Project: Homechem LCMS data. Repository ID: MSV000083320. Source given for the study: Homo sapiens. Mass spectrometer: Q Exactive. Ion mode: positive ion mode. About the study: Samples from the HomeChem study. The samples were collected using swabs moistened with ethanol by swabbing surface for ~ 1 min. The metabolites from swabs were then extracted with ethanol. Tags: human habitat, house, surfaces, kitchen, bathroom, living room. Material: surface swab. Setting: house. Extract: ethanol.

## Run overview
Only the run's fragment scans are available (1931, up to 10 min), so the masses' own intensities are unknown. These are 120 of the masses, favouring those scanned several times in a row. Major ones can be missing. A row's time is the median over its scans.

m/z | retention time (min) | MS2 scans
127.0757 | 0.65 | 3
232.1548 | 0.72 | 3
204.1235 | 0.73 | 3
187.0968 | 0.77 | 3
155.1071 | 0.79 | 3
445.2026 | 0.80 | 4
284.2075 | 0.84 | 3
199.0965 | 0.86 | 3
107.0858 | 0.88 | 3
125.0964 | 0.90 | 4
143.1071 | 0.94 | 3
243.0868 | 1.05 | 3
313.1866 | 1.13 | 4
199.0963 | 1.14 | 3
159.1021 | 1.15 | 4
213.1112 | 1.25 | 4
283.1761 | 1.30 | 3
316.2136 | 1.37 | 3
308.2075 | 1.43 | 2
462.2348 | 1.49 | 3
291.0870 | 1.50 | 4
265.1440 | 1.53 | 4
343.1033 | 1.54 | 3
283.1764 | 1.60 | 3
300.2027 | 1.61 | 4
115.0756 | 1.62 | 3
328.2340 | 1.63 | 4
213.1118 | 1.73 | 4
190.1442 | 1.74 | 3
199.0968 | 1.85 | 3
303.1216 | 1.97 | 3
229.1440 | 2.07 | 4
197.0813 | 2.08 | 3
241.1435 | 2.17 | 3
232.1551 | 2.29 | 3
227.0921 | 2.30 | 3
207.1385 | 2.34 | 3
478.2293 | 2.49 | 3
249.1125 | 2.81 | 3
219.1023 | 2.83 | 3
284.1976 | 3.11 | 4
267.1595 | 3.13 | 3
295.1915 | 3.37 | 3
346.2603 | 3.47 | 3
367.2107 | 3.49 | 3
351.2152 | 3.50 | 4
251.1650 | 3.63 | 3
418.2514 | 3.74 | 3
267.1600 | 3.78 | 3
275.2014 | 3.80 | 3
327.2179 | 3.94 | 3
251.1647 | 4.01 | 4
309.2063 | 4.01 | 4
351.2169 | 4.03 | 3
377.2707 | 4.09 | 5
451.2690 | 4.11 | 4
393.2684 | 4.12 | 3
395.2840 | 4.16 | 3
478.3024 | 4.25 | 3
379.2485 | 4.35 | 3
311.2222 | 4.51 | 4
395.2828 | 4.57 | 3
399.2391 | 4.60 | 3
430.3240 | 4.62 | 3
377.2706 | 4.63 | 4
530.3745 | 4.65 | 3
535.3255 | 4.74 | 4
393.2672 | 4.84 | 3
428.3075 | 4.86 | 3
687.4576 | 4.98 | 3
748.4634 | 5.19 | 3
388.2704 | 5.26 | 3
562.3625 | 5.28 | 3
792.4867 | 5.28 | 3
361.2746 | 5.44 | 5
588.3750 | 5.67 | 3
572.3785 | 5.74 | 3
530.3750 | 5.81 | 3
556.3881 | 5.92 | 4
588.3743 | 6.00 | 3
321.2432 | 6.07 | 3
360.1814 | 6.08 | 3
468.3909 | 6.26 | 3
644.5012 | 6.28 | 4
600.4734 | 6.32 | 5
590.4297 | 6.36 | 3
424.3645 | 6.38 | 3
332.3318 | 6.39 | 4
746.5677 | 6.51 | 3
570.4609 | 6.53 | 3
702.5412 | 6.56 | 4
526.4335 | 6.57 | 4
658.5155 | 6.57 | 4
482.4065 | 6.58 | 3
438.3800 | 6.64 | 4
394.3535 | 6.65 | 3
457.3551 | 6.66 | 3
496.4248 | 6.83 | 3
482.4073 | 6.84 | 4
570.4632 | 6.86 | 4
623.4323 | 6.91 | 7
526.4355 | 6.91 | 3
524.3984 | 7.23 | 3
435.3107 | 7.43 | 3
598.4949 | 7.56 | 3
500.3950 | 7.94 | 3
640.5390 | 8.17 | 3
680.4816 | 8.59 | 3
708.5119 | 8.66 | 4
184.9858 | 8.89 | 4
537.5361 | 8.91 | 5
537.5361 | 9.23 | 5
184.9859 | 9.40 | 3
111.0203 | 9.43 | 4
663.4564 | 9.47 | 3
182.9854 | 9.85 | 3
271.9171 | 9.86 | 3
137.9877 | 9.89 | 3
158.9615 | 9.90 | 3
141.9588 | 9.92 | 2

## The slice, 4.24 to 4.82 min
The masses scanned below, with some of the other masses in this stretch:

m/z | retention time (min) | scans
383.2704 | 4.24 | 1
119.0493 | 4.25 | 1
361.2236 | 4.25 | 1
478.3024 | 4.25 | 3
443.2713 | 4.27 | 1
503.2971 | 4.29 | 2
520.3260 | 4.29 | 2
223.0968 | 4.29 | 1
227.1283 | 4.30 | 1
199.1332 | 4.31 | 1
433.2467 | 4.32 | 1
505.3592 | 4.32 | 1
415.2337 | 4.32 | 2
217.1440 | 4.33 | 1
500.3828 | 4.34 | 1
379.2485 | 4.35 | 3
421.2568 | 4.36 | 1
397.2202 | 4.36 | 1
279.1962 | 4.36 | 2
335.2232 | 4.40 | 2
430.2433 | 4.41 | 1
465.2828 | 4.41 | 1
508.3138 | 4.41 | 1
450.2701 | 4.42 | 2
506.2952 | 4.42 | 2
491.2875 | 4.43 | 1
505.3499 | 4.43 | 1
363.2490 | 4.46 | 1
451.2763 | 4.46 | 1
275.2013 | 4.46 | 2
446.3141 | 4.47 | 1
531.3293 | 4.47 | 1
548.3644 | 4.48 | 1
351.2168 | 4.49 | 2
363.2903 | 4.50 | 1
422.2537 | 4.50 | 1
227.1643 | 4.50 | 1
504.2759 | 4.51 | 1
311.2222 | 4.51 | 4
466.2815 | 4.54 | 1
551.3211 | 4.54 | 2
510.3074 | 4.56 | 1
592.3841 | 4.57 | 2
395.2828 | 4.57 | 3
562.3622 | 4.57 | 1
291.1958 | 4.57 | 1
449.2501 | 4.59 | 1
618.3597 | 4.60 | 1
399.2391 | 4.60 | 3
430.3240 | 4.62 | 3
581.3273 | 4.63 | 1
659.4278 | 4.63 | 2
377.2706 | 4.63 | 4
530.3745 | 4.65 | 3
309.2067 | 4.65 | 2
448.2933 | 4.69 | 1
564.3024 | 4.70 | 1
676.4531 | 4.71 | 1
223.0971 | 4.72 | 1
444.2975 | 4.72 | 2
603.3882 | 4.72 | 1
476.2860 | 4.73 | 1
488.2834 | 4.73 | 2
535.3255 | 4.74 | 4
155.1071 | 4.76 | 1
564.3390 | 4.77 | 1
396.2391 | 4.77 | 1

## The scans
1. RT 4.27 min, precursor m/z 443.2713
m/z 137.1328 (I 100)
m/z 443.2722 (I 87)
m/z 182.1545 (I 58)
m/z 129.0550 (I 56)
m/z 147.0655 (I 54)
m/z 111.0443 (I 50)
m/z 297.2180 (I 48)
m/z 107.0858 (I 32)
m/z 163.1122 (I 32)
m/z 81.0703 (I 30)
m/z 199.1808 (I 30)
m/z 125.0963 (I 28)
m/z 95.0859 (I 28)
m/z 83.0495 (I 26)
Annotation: Low-mass fragments fit 163.1122 C11H15O+, 137.1328 C10H17+, 129.0550 C6H9O3+, 111.0443 C6H7O2+, 107.0858 C8H11+, 95.0859 C7H11+, 83.0495 C5H7O+, 81.0703 C6H9+. No confident formula. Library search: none.

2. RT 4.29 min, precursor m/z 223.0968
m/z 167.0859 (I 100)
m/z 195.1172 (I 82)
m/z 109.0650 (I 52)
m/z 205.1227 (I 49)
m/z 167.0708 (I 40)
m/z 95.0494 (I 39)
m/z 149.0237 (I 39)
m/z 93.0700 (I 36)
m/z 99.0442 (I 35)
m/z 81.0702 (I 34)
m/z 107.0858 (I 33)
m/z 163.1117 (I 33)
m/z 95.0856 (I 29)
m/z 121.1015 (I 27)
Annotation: C12H15O4+; most likely C12H14O4 as [M+H]+. No structure assigned.
Peak assignments:
- 167.0708 C9H11O3+ (C3H4O lost)
- 149.0237 C8H5O3+ (C4H10O lost)
- 109.0650 C7H9O+ (C5H6O3 lost)
- 107.0858 C8H11+ (C4H4O4 lost)
- 99.0442 C5H7O2+ (C7H8O2 lost)
- 95.0856 C7H11+ (C5H4O4 lost)
- 95.0494 C6H7O+ (C6H8O3 lost)
- 93.0700 C7H9+ (C5H6O4 lost)
- 81.0702 C6H9+ (C6H6O4 lost)

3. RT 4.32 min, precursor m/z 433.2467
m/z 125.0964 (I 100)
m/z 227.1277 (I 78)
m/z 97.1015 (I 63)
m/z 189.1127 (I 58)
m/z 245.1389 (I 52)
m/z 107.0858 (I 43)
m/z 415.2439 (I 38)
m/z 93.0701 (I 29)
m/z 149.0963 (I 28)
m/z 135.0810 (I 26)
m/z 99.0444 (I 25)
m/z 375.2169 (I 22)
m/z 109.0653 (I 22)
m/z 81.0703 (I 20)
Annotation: Probably not a sample metabolite as such: magnesium adduct ion, MgC18H39N3O5S+.

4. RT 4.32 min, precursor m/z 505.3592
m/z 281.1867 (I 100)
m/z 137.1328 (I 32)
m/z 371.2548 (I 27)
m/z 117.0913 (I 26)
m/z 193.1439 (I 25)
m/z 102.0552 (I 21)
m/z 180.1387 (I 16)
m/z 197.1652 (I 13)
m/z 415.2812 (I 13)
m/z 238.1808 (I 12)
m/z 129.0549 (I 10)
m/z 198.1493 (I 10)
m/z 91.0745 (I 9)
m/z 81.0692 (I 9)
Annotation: Low-mass fragments fit 137.1328 C10H17+, 129.0549 C6H9O3+, 117.0913 C6H13O2+, 102.0552 C4H8NO2+, 81.0692 C6H9+. No confident formula. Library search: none.

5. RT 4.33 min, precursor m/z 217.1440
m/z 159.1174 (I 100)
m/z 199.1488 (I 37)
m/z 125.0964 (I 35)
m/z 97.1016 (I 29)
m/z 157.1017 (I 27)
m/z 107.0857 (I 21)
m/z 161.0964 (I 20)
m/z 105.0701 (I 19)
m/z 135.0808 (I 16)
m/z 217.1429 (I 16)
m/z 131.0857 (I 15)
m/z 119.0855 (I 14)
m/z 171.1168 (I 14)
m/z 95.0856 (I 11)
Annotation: C11H21O4+; most likely C11H20O4 as [M+H]+. No structure assigned.

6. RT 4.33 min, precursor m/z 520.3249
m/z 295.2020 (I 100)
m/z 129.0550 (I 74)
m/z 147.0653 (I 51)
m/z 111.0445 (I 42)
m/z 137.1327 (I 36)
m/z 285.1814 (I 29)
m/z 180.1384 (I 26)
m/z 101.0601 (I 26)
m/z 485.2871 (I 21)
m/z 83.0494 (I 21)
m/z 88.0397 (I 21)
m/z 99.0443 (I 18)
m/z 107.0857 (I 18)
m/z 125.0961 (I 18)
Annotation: Tentative composition C24H46N3O9+. This ion alone may not settle the call.
Peak assignments:
- 485.2871 C24H41N2O8+ (H2O + NH3 lost)
- 295.2020 C16H27N2O3+
- 285.1814 C14H25N2O4+
- 180.1384 C11H18NO+
- 147.0653 C6H11O4+
- 137.1327 C10H17+
- 129.0550 C6H9O3+
- 111.0445 C6H7O2+
- 107.0857 C8H11+
- 101.0601 C5H9O2+
- 99.0443 C5H7O2+
- 88.0397 C3H6NO2+
- 83.0494 C5H7O+

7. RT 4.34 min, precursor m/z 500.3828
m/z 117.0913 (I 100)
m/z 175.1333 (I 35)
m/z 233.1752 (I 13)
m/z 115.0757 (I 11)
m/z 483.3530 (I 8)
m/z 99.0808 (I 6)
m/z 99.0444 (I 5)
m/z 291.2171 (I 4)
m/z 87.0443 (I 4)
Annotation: [M+NH4]+ of C24H50O9, probably PPG (8), CC(O)COC(C)COC(C)COC(C)COC(C)COC(C)COC(C)COC(C)CO. Likely class: Organooxygen compounds.
Possible structures for C24H50O9 [M+NH4]+ (probability):
- PPG (8), CC(O)COC(C)COC(C)COC(C)COC(C)COC(C)COC(C)COC(C)CO (75%)
- OCCCOCCCOCCCOCCCOCCCOCCCOCCCOCCCO (5%)
- CC(O)COC(C)COC(C)COC(C)COCC(C)OCC(C)OCC(C)OCC(C)O (4%)
- other (16%)
Peak assignments:
- 483.3530 C24H51O9+ (NH3 lost)
- 233.1752 C12H25O4+
- 175.1333 C9H19O3+
- 117.0913 C6H13O2+
- 115.0757 C6H11O2+
- 99.0808 C6H11O+
- 99.0444 C5H7O2+

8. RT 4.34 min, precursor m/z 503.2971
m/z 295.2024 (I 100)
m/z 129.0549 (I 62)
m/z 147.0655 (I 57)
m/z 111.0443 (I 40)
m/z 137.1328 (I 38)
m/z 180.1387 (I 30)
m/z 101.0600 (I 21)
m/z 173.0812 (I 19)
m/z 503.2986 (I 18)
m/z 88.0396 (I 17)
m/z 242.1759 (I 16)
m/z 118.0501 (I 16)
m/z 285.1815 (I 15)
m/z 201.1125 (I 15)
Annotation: C24H43N2O9+; most likely C24H42N2O9 as [M+H]+. No structure assigned.
Peak assignments:
- 503.2986 C24H43N2O9+ precursor
- 295.2024 C16H27N2O3+
- 285.1815 C14H25N2O4+
- 242.1759 C13H24NO3+
- 201.1125 C10H17O4+
- 180.1387 C11H18NO+
- 173.0812 C8H13O4+
- 147.0655 C6H11O4+
- 137.1328 C10H17+
- 129.0549 C6H9O3+
- 118.0501 C4H8NO3+
- 111.0443 C6H7O2+
- 101.0600 C5H9O2+
- 88.0396 C3H6NO2+

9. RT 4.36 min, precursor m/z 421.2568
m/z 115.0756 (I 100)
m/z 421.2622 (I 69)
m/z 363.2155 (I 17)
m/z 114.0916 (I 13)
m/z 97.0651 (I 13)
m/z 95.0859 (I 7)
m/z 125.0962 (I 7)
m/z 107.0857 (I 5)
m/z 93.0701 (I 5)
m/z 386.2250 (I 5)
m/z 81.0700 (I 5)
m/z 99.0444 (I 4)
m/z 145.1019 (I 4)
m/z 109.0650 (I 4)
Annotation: Low-mass fragments fit 115.0756 C6H11O2+, 114.0916 C6H12NO+, 107.0857 C8H11+, 97.0651 C6H9O+, 95.0859 C7H11+, 93.0701 C7H9+. No confident formula. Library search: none.

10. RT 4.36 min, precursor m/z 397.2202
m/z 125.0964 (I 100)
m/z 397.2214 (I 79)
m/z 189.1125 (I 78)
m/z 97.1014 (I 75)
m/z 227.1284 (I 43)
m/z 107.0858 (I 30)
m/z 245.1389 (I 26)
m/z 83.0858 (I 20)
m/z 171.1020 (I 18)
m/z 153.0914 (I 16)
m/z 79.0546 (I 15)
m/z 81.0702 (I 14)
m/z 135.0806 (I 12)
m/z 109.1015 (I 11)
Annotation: Tentative composition C19H34NaO7+. This ion alone may not settle the call.
Peak assignments:
- 397.2214 C19H34NaO7+ precursor
- 245.1389 C12H21O5+ (C7H13NaO2 lost)
- 227.1284 C12H19O4+ (C7H15NaO3 lost)
- 189.1125 C9H17O4+
- 171.1020 C9H15O3+
- 153.0914 C9H13O2+
- 135.0806 C9H11O+
- 109.1015 C8H13+
- 107.0858 C8H11+
- 97.1014 C7H13+
- 83.0858 C6H11+
- 81.0702 C6H9+
- 79.0546 C6H7+

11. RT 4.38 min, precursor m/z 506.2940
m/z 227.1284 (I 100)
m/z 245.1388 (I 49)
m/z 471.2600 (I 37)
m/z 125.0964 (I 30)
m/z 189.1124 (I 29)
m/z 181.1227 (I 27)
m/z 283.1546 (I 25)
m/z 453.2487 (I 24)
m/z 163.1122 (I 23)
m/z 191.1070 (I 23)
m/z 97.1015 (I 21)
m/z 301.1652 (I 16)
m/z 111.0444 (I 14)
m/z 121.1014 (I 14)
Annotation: C24H44NO10+; most likely C24H40O10 as [M+NH4]+. No structure assigned.
Peak assignments:
- 471.2600 C24H39O9+ (H2O + NH3 lost)
- 453.2487 C24H37O8+ (2 H2O + NH3 lost)
- 301.1652 C15H25O6+
- 283.1546 C15H23O5+
- 245.1388 C12H21O5+
- 227.1284 C12H19O4+
- 191.1070 C12H15O2+
- 189.1124 C9H17O4+
- 181.1227 C11H17O2+
- 163.1122 C11H15O+
- 111.0444 C6H7O2+
- 97.1015 C7H13+

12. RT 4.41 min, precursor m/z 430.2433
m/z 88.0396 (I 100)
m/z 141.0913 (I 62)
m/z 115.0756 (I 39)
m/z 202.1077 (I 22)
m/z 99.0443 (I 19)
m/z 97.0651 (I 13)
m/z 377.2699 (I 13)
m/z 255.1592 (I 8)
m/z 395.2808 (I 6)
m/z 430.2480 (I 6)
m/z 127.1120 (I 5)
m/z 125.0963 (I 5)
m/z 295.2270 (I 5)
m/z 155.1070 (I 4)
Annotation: Low-mass fragments fit 141.0913 C8H13O2+, 127.1120 C8H15O+, 115.0756 C6H11O2+, 99.0443 C5H7O2+, 97.0651 C6H9O+, 88.0396 C3H6NO2+. Ranked ion formulas (unconfirmed): C21H36NO8+ 0.31. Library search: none.

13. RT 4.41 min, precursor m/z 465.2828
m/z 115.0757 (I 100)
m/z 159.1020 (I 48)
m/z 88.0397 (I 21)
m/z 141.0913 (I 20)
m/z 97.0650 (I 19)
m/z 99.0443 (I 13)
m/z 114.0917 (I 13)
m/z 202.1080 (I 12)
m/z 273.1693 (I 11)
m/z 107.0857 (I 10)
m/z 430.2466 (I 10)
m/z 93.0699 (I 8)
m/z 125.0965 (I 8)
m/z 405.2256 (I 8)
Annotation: Losses from the precursor: H2O + NH3 to 430.2466. Low-mass fragments fit 159.1020 C8H15O3+, 141.0913 C8H13O2+, 115.0757 C6H11O2+, 114.0917 C6H12NO+, 107.0857 C8H11+, 99.0443 C5H7O2+, 97.0650 C6H9O+, 93.0699 C7H9+, 88.0397 C3H6NO2+. No confident formula. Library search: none.

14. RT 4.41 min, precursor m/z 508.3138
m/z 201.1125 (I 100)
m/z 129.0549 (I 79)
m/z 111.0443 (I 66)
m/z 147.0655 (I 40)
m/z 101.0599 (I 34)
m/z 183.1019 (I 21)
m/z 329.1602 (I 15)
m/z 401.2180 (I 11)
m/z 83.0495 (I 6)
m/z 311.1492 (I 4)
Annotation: [M+NH4]+ of C24H42O10, probably O=C(CCCCC(=O)OCCCCOC(=O)CCCCC(=O)OCCCCO)OCCCCO.
Possible structures for C24H42O10 [M+NH4]+ (probability):
- O=C(CCCCC(=O)OCCCCOC(=O)CCCCC(=O)OCCCCO)OCCCCO (78%)
- other (22%)
Peak assignments:
- 201.1125 C10H17O4+ (piece *C(=O)CCCCC(=O)OCCCCO)
- 183.1019 C10H15O3+
- 147.0655 C6H11O4+
- 129.0549 C6H9O3+
- 111.0443 C6H7O2+
- 101.0599 C5H9O2+
- 83.0495 C5H7O+

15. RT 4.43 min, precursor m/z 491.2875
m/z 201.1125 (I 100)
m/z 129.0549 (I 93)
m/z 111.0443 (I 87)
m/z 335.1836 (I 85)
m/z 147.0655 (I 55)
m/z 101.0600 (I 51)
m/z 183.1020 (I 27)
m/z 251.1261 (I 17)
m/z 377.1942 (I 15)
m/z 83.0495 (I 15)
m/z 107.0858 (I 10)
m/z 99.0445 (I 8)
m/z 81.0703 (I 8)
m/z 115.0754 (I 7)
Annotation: Elutes with scan 14, and together they fit one molecule, C24H42O10, as [M+NH4]+ there and [M+H]+ here. Tentatively O=C(CCCCC(=O)OCCCCOC(=O)CCCCC(=O)OCCCCO)OCCCCO (C24H42O10, [M+H]+). This scan alone may not settle the call.
Possible structures for C24H42O10 [M+H]+ (probability):
- O=C(CCCCC(=O)OCCCCOC(=O)CCCCC(=O)OCCCCO)OCCCCO (58%)
- other (42%)
Peak assignments:
- 201.1125 C10H17O4+
- 183.1020 C10H15O3+
- 147.0655 C6H11O4+
- 129.0549 C6H9O3+
- 115.0754 C6H11O2+
- 111.0443 C6H7O2+
- 107.0858 C8H11+
- 101.0600 C5H9O2+
- 99.0445 C5H7O2+
- 83.0495 C5H7O+
- 81.0703 C6H9+

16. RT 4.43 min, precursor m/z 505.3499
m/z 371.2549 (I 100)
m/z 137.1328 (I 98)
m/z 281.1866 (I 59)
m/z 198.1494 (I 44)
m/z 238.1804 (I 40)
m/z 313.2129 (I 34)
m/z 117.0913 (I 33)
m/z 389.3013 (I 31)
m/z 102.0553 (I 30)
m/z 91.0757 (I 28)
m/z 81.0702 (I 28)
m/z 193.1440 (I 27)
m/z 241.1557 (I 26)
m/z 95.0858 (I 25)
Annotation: Low-mass fragments fit 137.1328 C10H17+, 117.0913 C6H13O2+, 102.0553 C4H8NO2+, 95.0858 C7H11+, 91.0757 C4H11O2+, 81.0702 C6H9+. Ranked ion formulas (unconfirmed): C25H49N2O8+ 0.33. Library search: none.

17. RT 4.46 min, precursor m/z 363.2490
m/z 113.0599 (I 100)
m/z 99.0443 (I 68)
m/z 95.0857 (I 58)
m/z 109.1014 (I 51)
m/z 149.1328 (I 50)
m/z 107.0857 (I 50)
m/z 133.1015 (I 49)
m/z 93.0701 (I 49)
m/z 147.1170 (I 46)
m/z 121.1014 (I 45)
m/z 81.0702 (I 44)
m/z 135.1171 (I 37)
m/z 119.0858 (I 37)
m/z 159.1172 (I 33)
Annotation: Low-mass fragments fit 159.1172 C12H15+, 149.1328 C11H17+, 147.1170 C11H15+, 135.1171 C10H15+, 133.1015 C10H13+, 119.0858 C9H11+, 113.0599 C6H9O2+, 109.1014 C8H13+, 107.0857 C8H11+, 99.0443 C5H7O2+, 95.0857 C7H11+, 93.0701 C7H9+, 81.0702 C6H9+. Ranked ion formulas (unconfirmed): C17H35N2O6+ 0.49. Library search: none.

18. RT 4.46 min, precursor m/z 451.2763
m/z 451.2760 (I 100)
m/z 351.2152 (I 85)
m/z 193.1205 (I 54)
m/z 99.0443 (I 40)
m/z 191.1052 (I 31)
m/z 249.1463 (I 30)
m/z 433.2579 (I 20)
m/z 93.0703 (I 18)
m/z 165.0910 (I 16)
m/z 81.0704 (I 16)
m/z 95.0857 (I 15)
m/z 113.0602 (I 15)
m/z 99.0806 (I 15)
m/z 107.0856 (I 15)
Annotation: Low-mass fragments fit 113.0602 C6H9O2+, 107.0856 C8H11+, 99.0443 C5H7O2+, 95.0857 C7H11+, 93.0703 C7H9+, 81.0704 C6H9+. No confident formula. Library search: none.

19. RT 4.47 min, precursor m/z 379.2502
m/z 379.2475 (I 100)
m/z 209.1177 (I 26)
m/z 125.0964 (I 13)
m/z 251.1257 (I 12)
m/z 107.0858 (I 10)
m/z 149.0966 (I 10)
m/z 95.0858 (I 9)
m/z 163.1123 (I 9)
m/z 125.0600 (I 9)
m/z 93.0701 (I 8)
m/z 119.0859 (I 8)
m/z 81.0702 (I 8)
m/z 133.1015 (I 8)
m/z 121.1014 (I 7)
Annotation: C22H35O5+; most likely C22H34O5 as [M+H]+. No structure assigned.
Peak assignments:
- 379.2475 C22H35O5+ precursor
- 209.1177 C12H17O3+ (C10H18O2 lost)
- 163.1123 C11H15O+
- 149.0966 C10H13O+
- 133.1015 C10H13+
- 125.0600 C7H9O2+
- 119.0859 C9H11+
- 107.0858 C8H11+
- 95.0858 C7H11+
- 93.0701 C7H9+
- 81.0702 C6H9+

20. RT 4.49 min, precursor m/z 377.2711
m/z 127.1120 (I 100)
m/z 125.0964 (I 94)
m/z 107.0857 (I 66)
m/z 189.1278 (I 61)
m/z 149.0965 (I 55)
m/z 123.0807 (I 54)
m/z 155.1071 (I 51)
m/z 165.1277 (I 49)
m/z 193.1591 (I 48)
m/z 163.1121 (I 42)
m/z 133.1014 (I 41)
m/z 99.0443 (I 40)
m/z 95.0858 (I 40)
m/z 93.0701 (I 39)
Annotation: Ranked ion formulas (unconfirmed): C23H37O4+ 0.82. Under C23H37O4+: peaks explained: 193.1591 C13H21O+, 189.1278 C13H17O+, 165.1277 C11H17O+, 163.1121 C11H15O+, 155.1071 C9H15O2+, 149.0965 C10H13O+, 133.1014 C10H13+, 127.1120 C8H15O+, 123.0807 C8H11O+, 107.0857 C8H11+, 99.0443 C5H7O2+, 95.0858 C7H11+, 93.0701 C7H9+. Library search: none. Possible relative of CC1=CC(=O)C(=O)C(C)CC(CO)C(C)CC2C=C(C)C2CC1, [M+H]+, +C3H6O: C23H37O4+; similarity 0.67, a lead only.

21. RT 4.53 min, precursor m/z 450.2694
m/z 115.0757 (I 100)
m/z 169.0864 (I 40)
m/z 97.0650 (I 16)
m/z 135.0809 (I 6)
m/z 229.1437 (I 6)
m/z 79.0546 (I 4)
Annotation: Tentative composition C21H40NO9+.
Peak assignments:
- 229.1437 C12H21O4+
- 169.0864 C9H13O3+
- 135.0809 C9H11O+
- 115.0757 C6H11O2+
- 97.0650 C6H9O+

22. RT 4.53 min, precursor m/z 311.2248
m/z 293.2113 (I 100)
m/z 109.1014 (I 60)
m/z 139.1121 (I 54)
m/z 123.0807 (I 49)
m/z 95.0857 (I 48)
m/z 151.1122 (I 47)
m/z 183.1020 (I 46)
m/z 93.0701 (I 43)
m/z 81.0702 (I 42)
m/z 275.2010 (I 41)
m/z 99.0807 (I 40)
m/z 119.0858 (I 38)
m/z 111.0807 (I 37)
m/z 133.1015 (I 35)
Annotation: Tentative composition C18H31O4+.
Peak assignments:
- 293.2113 C18H29O3+ (H2O lost)
- 275.2010 C18H27O2+ (2 H2O lost)
- 183.1020 C10H15O3+ (C8H16O lost)
- 151.1122 C10H15O+ (C8H16O3 lost)
- 139.1121 C9H15O+ (C9H16O3 lost)
- 133.1015 C10H13+ (C8H18O4 lost)
- 123.0807 C8H11O+ (C10H20O3 lost)
- 119.0858 C9H11+ (C9H20O4 lost)
- 111.0807 C7H11O+
- 109.1014 C8H13+
- 99.0807 C6H11O+
- 95.0857 C7H11+
- 93.0701 C7H9+
- 81.0702 C6H9+

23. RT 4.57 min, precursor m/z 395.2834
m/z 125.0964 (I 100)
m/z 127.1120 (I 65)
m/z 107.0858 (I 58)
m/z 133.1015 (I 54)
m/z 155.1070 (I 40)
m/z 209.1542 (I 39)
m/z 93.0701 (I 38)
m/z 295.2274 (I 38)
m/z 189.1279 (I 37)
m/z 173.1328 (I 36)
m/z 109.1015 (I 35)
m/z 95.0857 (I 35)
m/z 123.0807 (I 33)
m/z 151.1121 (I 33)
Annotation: Ranked ion formulas (unconfirmed): C20H43O5S+ 0.54. Top candidate: [M+H]+ of C20H42O5S. Under C20H43O5S+: fragment formulas: 295.2274 C18H31O3+, 209.1542 C13H21O2+, 189.1279 C13H17O+, 173.1328 C13H17+, 155.1070 C9H15O2+, 151.1121 C10H15O+, 133.1015 C10H13+, 127.1120 C8H15O+, 123.0807 C8H11O+, 109.1015 C8H13+, 107.0858 C8H11+, 95.0857 C7H11+, 93.0701 C7H9+. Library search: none.

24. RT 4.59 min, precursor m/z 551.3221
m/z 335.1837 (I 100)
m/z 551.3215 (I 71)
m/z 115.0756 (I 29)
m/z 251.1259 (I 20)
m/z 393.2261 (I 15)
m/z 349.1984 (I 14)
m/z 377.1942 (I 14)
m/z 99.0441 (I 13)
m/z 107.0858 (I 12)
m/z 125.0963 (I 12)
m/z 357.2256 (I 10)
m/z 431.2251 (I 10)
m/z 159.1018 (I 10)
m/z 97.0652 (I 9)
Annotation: Tentative composition C28H48NaO9+.
Peak assignments:
- 551.3215 C28H48NaO9+ precursor
- 431.2251 C19H36NaO9+ (C9H12 lost)
- 377.1942 C19H30NaO6+ (C9H18O3 lost)
- 357.2256 C17H34NaO6+ (C11H14O3 lost)
- 349.1984 C18H30NaO5+
- 335.1837 C17H28NaO5+
- 251.1259 C12H20NaO4+
- 159.1018 C8H15O3+
- 115.0756 C6H11O2+
- 107.0858 C8H11+
- 99.0441 C5H7O2+
- 97.0652 C6H9O+

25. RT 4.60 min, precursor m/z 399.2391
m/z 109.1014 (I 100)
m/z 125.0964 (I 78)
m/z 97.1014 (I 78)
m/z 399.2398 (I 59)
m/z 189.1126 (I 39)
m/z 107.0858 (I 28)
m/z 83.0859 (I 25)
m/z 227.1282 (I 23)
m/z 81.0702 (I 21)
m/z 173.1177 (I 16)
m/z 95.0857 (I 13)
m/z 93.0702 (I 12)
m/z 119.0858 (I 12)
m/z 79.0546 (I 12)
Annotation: C21H35O7+; most likely C21H34O7 as [M+H]+. No structure assigned.
Peak assignments:
- 399.2398 C21H35O7+ precursor
- 227.1282 C12H19O4+ (C9H16O3 lost)
- 189.1126 C9H17O4+
- 173.1177 C9H17O3+
- 119.0858 C9H11+
- 109.1014 C8H13+
- 107.0858 C8H11+
- 97.1014 C7H13+
- 95.0857 C7H11+
- 93.0702 C7H9+
- 83.0859 C6H11+
- 81.0702 C6H9+
- 79.0546 C6H7+

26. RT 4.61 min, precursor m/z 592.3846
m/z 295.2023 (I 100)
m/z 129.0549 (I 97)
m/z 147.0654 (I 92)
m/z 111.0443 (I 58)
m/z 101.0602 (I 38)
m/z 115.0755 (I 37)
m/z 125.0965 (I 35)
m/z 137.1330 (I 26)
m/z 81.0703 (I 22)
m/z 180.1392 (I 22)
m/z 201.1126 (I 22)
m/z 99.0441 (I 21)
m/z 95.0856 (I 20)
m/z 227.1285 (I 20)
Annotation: Low-mass fragments fit 137.1330 C10H17+, 129.0549 C6H9O3+, 111.0443 C6H7O2+, 101.0602 C5H9O2+, 95.0856 C7H11+, 81.0703 C6H9+. Ranked ion formulas (unconfirmed): C31H55NNaO8+ 0.10. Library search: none.

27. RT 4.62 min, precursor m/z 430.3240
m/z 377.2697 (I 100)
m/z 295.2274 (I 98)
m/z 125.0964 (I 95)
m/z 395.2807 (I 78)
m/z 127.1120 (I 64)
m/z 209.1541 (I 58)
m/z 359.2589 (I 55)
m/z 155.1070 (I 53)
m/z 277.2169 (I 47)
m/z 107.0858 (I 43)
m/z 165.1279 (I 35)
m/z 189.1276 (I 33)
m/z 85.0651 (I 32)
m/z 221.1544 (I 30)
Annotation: Low-mass fragments fit 165.1279 C11H17O+, 155.1070 C9H15O2+, 127.1120 C8H15O+, 107.0858 C8H11+, 85.0651 C5H9O+. No confident formula. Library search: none.

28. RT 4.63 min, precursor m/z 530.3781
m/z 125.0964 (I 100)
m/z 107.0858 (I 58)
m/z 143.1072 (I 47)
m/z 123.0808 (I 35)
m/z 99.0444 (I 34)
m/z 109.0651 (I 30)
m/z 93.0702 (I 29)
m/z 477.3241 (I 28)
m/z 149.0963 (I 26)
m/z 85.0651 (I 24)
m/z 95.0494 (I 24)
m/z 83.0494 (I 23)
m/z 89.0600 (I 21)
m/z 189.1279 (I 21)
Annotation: Low-mass fragments fit 143.1072 C8H15O2+, 123.0808 C8H11O+, 109.0651 C7H9O+, 107.0858 C8H11+, 99.0444 C5H7O2+, 95.0494 C6H7O+, 93.0702 C7H9+, 89.0600 C4H9O2+, 85.0651 C5H9O+, 83.0494 C5H7O+. No confident formula. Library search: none.

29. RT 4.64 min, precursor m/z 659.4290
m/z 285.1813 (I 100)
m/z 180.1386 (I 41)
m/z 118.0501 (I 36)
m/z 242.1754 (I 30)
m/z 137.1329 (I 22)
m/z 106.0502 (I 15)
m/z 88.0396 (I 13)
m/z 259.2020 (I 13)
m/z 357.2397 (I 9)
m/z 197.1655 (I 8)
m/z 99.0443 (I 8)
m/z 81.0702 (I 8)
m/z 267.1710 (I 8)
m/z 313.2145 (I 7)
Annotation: Low-mass fragments fit 137.1329 C10H17+, 118.0501 C4H8NO3+, 106.0502 C3H8NO3+, 99.0443 C5H7O2+, 88.0396 C3H6NO2+, 81.0702 C6H9+. Ranked ion formulas (unconfirmed): C37H59N2O8+ 0.17. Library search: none.

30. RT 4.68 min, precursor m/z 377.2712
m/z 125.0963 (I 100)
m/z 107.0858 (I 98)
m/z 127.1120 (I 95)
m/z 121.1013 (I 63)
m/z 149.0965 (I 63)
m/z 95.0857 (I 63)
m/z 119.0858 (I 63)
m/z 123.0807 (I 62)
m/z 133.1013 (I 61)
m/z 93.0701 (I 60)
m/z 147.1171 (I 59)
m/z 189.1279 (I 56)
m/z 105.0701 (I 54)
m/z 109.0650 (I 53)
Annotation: Tentative composition C23H37O4+. This scan alone may not settle the call.
Peak assignments:
- 189.1279 C13H17O+ (C10H20O3 lost)
- 149.0965 C10H13O+
- 147.1171 C11H15+
- 133.1013 C10H13+
- 127.1120 C8H15O+
- 123.0807 C8H11O+
- 119.0858 C9H11+
- 109.0650 C7H9O+
- 107.0858 C8H11+
- 105.0701 C8H9+
- 95.0857 C7H11+
- 93.0701 C7H9+

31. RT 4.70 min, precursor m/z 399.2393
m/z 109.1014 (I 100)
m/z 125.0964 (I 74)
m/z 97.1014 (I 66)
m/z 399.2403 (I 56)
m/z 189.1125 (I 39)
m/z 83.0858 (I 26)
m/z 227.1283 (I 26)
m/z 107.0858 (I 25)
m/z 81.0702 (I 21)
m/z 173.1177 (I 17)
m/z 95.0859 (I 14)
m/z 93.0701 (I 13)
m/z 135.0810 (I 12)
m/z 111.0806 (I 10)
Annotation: C21H35O7+; most likely C21H34O7 as [M+H]+. No structure assigned.
Peak assignments:
- 399.2403 C21H35O7+ precursor
- 227.1283 C12H19O4+ (C9H16O3 lost)
- 189.1125 C9H17O4+
- 173.1177 C9H17O3+
- 135.0810 C9H11O+
- 111.0806 C7H11O+
- 109.1014 C8H13+
- 107.0858 C8H11+
- 97.1014 C7H13+
- 95.0859 C7H11+
- 93.0701 C7H9+
- 83.0858 C6H11+
- 81.0702 C6H9+

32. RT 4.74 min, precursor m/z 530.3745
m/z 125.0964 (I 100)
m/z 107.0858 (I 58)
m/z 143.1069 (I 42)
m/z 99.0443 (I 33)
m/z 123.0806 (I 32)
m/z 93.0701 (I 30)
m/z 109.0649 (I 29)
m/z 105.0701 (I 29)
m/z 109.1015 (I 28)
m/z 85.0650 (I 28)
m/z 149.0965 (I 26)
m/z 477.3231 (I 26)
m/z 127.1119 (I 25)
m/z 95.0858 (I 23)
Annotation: Low-mass fragments fit 149.0965 C10H13O+, 143.1069 C8H15O2+, 109.1015 C8H13+, 107.0858 C8H11+, 105.0701 C8H9+, 99.0443 C5H7O2+, 95.0858 C7H11+, 93.0701 C7H9+, 85.0650 C5H9O+. No confident formula. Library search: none.

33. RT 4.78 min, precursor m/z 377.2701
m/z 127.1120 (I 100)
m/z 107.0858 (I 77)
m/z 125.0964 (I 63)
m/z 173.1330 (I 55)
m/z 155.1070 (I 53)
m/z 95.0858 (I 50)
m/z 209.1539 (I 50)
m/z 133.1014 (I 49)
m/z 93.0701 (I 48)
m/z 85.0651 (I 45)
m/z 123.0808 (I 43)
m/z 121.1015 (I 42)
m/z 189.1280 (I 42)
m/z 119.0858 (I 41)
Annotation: Tentative composition C23H37O4+. This scan alone may not settle the call.
Peak assignments:
- 209.1539 C13H21O2+ (C10H16O2 lost)
- 189.1280 C13H17O+ (C10H20O3 lost)
- 173.1330 C13H17+
- 155.1070 C9H15O2+
- 133.1014 C10H13+
- 127.1120 C8H15O+
- 123.0808 C8H11O+
- 119.0858 C9H11+
- 107.0858 C8H11+
- 95.0858 C7H11+
- 93.0701 C7H9+
- 85.0651 C5H9O+

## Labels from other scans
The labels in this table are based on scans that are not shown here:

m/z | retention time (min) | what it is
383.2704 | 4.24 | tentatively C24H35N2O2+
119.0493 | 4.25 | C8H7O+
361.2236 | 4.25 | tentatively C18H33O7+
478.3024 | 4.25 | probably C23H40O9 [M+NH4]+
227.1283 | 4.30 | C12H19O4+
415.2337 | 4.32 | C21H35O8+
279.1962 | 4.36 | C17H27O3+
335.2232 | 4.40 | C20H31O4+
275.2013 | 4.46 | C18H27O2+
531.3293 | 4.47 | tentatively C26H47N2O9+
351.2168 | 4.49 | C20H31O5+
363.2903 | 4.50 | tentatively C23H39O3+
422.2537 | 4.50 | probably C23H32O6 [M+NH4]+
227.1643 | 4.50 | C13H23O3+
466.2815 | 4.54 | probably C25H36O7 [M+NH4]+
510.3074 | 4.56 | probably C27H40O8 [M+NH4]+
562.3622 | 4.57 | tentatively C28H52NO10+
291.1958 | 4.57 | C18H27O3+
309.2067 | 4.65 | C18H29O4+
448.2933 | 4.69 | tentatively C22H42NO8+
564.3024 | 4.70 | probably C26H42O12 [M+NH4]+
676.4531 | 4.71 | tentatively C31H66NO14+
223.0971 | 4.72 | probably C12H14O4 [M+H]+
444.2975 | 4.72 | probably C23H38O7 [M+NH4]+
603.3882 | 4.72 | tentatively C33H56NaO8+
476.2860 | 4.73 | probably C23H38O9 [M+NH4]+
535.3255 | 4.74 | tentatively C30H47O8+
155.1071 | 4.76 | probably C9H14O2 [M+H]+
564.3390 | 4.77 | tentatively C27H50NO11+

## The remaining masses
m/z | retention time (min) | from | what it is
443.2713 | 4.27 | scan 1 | unlabelled
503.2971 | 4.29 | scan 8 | probably C24H42N2O9 [M+H]+
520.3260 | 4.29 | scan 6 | tentatively C24H46N3O9+
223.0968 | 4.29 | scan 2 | probably C12H14O4 [M+H]+
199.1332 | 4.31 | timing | probably [M+H-H2O]+ of the molecule that gives 217.1440 (C11H20O4)
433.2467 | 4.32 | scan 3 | probably a magnesium adduct ion
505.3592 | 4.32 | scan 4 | unlabelled
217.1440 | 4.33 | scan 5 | probably C11H20O4 [M+H]+
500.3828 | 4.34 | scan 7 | likely PPG (8), C24H50O9 [M+NH4]+, usually a lab contaminant
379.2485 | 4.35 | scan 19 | probably C22H34O5 [M+H]+
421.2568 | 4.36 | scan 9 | unlabelled
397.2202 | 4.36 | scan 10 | tentatively C19H34NaO7+
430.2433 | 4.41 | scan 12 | unlabelled
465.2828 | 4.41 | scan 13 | unlabelled
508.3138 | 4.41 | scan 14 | likely O=C(CCCCC(=O)OCCCCOC(=O)CCCCC(=O)OCCCCO)OCCCCO, C24H42O10 [M+NH4]+, usually a lab contaminant
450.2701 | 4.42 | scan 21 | tentatively C21H40NO9+
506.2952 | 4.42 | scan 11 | probably C24H40O10 [M+NH4]+
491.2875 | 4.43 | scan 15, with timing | probably [M+H]+ of the molecule that gives 508.3138 (C24H42O10), usually a lab contaminant
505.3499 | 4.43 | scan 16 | unlabelled
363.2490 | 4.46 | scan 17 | unlabelled
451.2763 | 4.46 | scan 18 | unlabelled
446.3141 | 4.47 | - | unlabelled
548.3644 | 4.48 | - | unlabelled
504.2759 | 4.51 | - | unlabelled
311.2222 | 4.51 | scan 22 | tentatively C18H31O4+
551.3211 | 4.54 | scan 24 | tentatively C28H48NaO9+
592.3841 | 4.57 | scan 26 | unlabelled
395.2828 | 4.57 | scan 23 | unlabelled
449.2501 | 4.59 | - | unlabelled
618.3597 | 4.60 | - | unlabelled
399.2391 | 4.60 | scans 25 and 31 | probably C21H34O7 [M+H]+
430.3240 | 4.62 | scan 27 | unlabelled
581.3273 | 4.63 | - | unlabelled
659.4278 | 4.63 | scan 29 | unlabelled
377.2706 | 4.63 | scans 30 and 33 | tentatively C23H37O4+
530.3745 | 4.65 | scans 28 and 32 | unlabelled
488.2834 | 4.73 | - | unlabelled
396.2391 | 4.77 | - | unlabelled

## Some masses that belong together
- At 4.33 min, 2 masses probably come from one molecule, C11H20O4: 217.1440 [M+H]+ and 199.1332 [M+H-H2O]+.
- At 4.41 min, 2 masses probably come from one molecule, likely O=C(CCCCC(=O)OCCCCOC(=O)CCCCC(=O)OCCCCO)OCCCCO (C24H42O10), usually a lab contaminant: 508.3138 [M+NH4]+ and 491.2875 [M+H]+.